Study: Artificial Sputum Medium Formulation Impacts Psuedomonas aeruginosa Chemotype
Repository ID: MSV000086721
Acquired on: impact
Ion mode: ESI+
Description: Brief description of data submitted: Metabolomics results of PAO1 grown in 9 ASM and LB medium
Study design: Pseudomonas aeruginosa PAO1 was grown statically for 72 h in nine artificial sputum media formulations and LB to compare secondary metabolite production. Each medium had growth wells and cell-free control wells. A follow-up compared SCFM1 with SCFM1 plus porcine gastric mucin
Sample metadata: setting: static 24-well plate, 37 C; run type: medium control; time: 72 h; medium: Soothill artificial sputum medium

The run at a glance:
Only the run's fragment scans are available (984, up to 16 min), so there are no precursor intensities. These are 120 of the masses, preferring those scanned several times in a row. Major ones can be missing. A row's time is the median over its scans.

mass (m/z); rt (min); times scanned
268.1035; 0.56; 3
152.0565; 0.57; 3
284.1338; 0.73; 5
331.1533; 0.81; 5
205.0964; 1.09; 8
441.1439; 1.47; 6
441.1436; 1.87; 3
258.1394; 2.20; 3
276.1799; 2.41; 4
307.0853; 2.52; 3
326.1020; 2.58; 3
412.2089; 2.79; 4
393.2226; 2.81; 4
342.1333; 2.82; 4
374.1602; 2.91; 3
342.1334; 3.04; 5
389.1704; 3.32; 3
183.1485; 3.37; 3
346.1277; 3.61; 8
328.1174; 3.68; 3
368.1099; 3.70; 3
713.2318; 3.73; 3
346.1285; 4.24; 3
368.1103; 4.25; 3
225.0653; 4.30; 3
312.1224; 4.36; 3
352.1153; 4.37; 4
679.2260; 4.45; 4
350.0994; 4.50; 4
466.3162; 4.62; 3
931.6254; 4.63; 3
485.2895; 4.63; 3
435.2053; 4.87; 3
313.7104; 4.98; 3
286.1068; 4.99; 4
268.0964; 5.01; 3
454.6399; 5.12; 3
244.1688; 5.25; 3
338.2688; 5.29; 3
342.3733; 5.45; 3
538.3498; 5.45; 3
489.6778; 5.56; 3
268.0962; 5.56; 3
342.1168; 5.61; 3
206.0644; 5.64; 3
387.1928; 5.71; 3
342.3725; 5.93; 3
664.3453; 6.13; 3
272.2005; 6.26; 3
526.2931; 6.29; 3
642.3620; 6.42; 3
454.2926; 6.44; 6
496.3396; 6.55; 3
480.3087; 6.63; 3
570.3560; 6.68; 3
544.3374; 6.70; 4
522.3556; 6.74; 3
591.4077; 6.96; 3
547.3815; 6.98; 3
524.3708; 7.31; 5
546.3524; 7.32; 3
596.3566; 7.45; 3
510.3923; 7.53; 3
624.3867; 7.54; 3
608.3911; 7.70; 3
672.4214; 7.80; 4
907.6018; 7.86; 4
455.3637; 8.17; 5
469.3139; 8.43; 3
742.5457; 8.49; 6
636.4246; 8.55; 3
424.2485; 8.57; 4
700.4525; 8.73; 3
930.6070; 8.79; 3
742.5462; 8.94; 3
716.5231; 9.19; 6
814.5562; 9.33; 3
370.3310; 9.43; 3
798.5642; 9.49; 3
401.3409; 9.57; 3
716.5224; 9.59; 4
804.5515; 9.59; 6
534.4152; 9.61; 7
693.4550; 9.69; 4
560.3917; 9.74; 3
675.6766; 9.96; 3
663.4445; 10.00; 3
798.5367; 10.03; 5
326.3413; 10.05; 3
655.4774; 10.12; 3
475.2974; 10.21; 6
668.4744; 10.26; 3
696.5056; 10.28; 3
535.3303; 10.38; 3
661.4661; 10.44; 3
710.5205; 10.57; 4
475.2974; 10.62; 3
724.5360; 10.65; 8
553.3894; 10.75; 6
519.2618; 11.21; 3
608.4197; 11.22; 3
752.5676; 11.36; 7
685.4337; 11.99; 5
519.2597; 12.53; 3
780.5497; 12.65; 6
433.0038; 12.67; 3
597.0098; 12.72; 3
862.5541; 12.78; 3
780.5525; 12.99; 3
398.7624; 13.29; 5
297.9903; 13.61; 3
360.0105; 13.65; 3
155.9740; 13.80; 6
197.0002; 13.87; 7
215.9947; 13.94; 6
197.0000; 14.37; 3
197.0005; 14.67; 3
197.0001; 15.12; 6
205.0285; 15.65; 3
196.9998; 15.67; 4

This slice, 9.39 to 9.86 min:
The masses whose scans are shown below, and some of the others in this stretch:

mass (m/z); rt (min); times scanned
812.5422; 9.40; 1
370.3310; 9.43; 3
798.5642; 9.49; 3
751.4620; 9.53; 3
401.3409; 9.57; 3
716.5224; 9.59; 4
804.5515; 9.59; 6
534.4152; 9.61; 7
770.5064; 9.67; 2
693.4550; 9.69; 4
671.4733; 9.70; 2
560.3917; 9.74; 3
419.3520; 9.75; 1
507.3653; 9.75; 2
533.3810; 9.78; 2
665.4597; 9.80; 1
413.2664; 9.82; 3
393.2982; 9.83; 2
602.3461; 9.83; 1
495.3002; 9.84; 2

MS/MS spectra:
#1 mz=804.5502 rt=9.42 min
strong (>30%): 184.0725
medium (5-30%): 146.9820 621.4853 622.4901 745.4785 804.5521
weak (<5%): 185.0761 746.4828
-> [M+H]+ of PC 38:7, C46H78NO8P.
Peaks:
- 804.5521 = C46H79NO8P+ (precursor)
- 745.4785 = C43H70O8P+ (loss of C3H9N)

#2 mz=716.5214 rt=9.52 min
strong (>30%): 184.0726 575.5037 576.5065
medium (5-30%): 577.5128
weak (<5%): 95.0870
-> The ion is C39H75NO8P+.
Peaks:
- 575.5037 = C37H67O4+ (loss of C2H8NO4P)

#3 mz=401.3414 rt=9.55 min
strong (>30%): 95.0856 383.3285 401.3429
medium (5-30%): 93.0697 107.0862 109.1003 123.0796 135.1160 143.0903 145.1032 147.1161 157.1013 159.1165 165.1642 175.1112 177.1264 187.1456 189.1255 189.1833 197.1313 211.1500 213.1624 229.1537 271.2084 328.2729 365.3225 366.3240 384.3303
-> C27H45O2+; most likely C27H44O2 as [M+H]+. No structure assigned.
Possible structures for C27H44O2 [M+H]+ (probability):
- 38% 7-Oxocholesterol, CC(C)CCCC(C)C1CCC2C3C(=O)C=C4CC(O)CCC4(C)C3CCC12C
- 13% alfacalcidol, C=C1C(=CC=C2CCCC3(C)C2CCC3C(C)CCCC(C)C)CC(O)CC1O
- 5% CC(C)CCCC(C)C1CCC2C3CCC45OC4C(=O)CCC5(C)C3CCC12C
- 44% something else
Peaks:
- 401.3429 = C27H45O2+ (precursor)
- 365.3225 = C27H41+ (loss of 2 H2O)
- 177.1264 = C12H17O+
- 175.1112 = C12H15O+
- 165.1642 = C12H21+
- 159.1165 = C12H15+
- 157.1013 = C12H13+
- 147.1161 = C11H15+
- 135.1160 = C10H15+
- 123.0796 = C8H11O+
- 109.1003 = C8H13+
- 107.0862 = C8H11+
- 95.0856 = C7H11+
- 93.0697 = C7H9+

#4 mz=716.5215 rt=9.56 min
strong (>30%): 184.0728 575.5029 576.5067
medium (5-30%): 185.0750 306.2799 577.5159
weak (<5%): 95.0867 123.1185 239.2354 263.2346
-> The ion is C39H75NO8P+.
Peaks:
- 577.5159 = C37H69O4+ (loss of C2H6NO4P)
- 575.5029 = C37H67O4+ (loss of C2H8NO4P)
- 306.2799 = C20H36NO+

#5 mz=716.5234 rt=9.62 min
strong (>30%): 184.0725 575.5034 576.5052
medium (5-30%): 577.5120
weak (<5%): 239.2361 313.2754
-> The ion is C39H75NO8P+.
Peaks:
- 575.5034 = C37H67O4+ (loss of C2H8NO4P)
- 313.2754 = C19H37O3+
- 239.2361 = C16H31O+

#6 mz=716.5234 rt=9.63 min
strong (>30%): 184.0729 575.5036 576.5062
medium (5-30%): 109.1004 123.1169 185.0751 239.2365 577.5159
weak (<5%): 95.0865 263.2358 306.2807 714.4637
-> The ion is C39H75NO8P+.
Peaks:
- 577.5159 = C37H69O4+ (loss of C2H6NO4P)
- 575.5036 = C37H67O4+ (loss of C2H8NO4P)
- 306.2807 = C20H36NO+
- 263.2358 = C18H31O+
- 239.2365 = C16H31O+
- 123.1169 = C9H15+
- 109.1004 = C8H13+
- 95.0865 = C7H11+

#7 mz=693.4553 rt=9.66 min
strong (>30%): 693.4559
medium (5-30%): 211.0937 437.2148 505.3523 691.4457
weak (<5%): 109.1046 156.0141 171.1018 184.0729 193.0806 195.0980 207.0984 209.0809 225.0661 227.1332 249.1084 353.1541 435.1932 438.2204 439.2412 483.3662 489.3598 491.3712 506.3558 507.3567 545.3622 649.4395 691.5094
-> Tentative composition C37H66NaO10+.
Peaks:
- 693.4559 = C37H66NaO10+ (precursor)
- 489.3598 = C30H49O5+
- 437.2148 = C21H34NaO8+
- 249.1084 = C12H18NaO4+
- 211.0937 = C9H16NaO4+
- 209.0809 = C11H13O4+
- 207.0984 = C10H16NaO3+
- 171.1018 = C9H15O3+

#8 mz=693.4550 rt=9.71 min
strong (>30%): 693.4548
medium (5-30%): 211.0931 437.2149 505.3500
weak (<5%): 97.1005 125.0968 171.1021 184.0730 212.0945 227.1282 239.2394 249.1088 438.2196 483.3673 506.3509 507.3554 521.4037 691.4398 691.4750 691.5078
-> Tentative composition C37H66NaO10+.
Peaks:
- 693.4548 = C37H66NaO10+ (precursor)
- 521.4037 = C28H57O8+ (loss of C9H9NaO2)
- 437.2149 = C21H34NaO8+
- 249.1088 = C12H18NaO4+
- 227.1282 = C12H19O4+
- 211.0931 = C9H16NaO4+
- 171.1021 = C9H15O3+
- 125.0968 = C8H13O+
- 97.1005 = C7H13+

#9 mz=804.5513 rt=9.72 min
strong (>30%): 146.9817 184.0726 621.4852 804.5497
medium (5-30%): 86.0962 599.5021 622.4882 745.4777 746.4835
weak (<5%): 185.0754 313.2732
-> The ion is C44H80NNaO8P+.
Peaks:
- 804.5497 = C44H80NNaO8P+ (precursor)
- 745.4777 = C41H71NaO8P+ (loss of C3H9N)
- 313.2732 = C19H37O3+
- 146.9817 = C2H5NaO4P+
- 86.0962 = C5H12N+

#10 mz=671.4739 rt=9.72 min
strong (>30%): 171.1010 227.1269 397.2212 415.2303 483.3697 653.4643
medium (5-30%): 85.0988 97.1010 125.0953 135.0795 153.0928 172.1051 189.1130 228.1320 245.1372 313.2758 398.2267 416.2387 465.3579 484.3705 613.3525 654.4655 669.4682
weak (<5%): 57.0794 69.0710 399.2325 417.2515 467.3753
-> Tentative composition C37H67O10+.
Peaks:
- 653.4643 = C37H65O9+ (loss of H2O)
- 483.3697 = C28H51O6+ (loss of C9H16O4)
- 467.3753 = C28H51O5+
- 465.3579 = C28H49O5+
- 416.2387 = C21H36O8+•
- 415.2303 = C21H35O8+
- 397.2212 = C21H33O7+
- 245.1372 = C12H21O5+
- 227.1269 = C12H19O4+
- 189.1130 = C9H17O4+
- 171.1010 = C9H15O3+
- 135.0795 = C9H11O+
- 125.0953 = C8H13O+
- 97.1010 = C7H13+

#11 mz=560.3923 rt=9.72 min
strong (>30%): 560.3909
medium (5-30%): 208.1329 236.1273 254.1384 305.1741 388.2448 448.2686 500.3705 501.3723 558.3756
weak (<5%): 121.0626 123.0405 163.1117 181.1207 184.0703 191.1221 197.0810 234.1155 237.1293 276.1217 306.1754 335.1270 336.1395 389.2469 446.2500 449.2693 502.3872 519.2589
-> C31H55NNaO6+; most likely C31H55NO6 as [M+Na]+. No structure assigned.
Peaks:
- 560.3909 = C31H55NNaO6+ (precursor)
- 500.3705 = C29H51NNaO4+ (loss of C2H4O2)
- 448.2686 = C23H39NNaO6+ (loss of C8H16)
- 446.2500 = C23H37NNaO6+ (loss of C8H18)
- 388.2448 = C21H35NNaO4+ (loss of C10H20O2)
- 254.1384 = C13H20NO4+
- 236.1273 = C13H18NO3+
- 208.1329 = C12H18NO2+
- 197.0810 = C10H13O4+
- 181.1207 = C9H18NaO2+
- 163.1117 = C11H15O+
- 121.0626 = C6H10NaO+

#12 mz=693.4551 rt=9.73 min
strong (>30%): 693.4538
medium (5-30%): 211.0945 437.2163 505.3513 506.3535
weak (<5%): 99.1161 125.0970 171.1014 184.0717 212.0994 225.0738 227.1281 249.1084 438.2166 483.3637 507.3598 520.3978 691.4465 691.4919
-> Tentative composition C37H66NaO10+.
Peaks:
- 693.4538 = C37H66NaO10+ (precursor)
- 483.3637 = C26H52NaO6+
- 437.2163 = C21H34NaO8+
- 249.1084 = C12H18NaO4+
- 227.1281 = C12H19O4+
- 225.0738 = C9H14NaO5+
- 211.0945 = C9H16NaO4+
- 171.1014 = C9H15O3+
- 125.0970 = C8H13O+
- 99.1161 = C7H15+

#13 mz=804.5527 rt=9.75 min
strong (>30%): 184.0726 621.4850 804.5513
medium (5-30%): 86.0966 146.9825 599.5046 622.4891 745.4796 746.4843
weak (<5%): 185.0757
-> The ion is C44H80NNaO8P+.
Peaks:
- 804.5513 = C44H80NNaO8P+ (precursor)
- 745.4796 = C41H71NaO8P+ (loss of C3H9N)
- 146.9825 = C2H5NaO4P+
- 86.0966 = C5H12N+

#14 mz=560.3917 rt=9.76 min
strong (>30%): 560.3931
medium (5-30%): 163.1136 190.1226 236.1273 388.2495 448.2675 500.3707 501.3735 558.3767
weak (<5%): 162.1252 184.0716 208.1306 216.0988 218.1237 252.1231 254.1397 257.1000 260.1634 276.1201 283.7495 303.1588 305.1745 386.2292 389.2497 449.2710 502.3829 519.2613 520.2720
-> C31H55NNaO6+; most likely C31H55NO6 as [M+Na]+. No structure assigned.
Peaks:
- 560.3931 = C31H55NNaO6+ (precursor)
- 500.3707 = C29H51NNaO4+ (loss of C2H4O2)
- 448.2675 = C23H39NNaO6+ (loss of C8H16)
- 386.2292 = C21H33NNaO4+ (loss of C10H22O2)
- 305.1745 = C18H25O4+
- 303.1588 = C18H23O4+
- 276.1201 = C13H19NNaO4+
- 257.1000 = C10H18NaO6+
- 254.1397 = C13H20NO4+
- 252.1231 = C13H18NO4+
- 236.1273 = C13H18NO3+
- 216.0988 = C11H15NNaO2+
- 208.1306 = C10H19NNaO2+
- 190.1226 = C12H16NO+
- 162.1252 = C9H17NNa+

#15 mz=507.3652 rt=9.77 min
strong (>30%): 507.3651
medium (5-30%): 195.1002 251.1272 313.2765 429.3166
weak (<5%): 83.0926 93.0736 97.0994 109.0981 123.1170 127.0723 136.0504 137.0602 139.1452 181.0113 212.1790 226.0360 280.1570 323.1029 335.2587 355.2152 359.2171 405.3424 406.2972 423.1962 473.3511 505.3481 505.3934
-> Tentative composition C28H52NaO6+.

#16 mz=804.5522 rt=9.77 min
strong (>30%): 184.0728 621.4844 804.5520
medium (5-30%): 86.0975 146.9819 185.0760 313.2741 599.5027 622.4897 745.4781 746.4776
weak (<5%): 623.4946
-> The ion is C44H80NNaO8P+.
Peaks:
- 804.5520 = C44H80NNaO8P+ (precursor)
- 746.4776 = C40H70NNaO8P+ (loss of C4H10)
- 745.4781 = C41H71NaO8P+ (loss of C3H9N)
- 313.2741 = C19H37O3+
- 146.9819 = C2H5NaO4P+

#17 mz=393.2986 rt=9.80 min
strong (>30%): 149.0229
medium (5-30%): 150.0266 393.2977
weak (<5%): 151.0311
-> Tentative composition C22H42NaO4+. This scan alone may not settle the call.

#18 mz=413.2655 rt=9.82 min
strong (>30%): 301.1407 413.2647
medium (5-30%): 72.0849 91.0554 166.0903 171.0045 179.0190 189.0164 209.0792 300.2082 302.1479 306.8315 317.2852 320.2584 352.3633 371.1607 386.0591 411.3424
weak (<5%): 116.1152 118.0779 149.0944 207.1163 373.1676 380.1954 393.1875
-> [M+Na]+ of C24H38O4; a weak lead is Diisooctyl phthalate, CC(C)CCCCCOC(=O)c1ccccc1C(=O)OCCCCCC(C)C or something close to it.
Peaks:
- 413.2647 = C24H38NaO4+ (precursor)
- 317.2852 = C22H37O+ (loss of C2HNaO3)
- 302.1479 = C16H23NaO4+•
- 301.1407 = C16H22NaO4+ (loss of C8H16)
- 209.0792 = C9H14NaO4+
- 207.1163 = C16H15+
- 189.0164 = C8H6NaO4+
- 149.0944 = C8H14NaO+

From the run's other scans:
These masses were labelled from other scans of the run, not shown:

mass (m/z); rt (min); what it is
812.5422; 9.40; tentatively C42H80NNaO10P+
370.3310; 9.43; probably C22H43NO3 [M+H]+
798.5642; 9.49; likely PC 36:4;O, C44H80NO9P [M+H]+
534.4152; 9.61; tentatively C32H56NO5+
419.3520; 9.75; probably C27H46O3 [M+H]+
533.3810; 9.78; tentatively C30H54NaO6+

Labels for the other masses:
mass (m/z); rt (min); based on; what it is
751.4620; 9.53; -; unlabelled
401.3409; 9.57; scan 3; probably C27H44O2 [M+H]+
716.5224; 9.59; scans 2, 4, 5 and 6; C39H75NO8P+
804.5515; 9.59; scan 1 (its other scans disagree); PC 38:7, C46H78NO8P [M+H]+
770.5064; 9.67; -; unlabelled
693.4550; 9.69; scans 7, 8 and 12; tentatively C37H66NaO10+
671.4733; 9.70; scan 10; tentatively C37H67O10+
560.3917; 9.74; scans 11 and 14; probably C31H55NO6 [M+Na]+
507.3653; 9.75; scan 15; tentatively C28H52NaO6+
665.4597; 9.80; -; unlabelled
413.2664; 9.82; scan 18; tentatively Diisooctyl phthalate or an isomer, C24H38O4 [M+Na]+, usually a lab contaminant
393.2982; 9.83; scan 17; tentatively C22H42NaO4+
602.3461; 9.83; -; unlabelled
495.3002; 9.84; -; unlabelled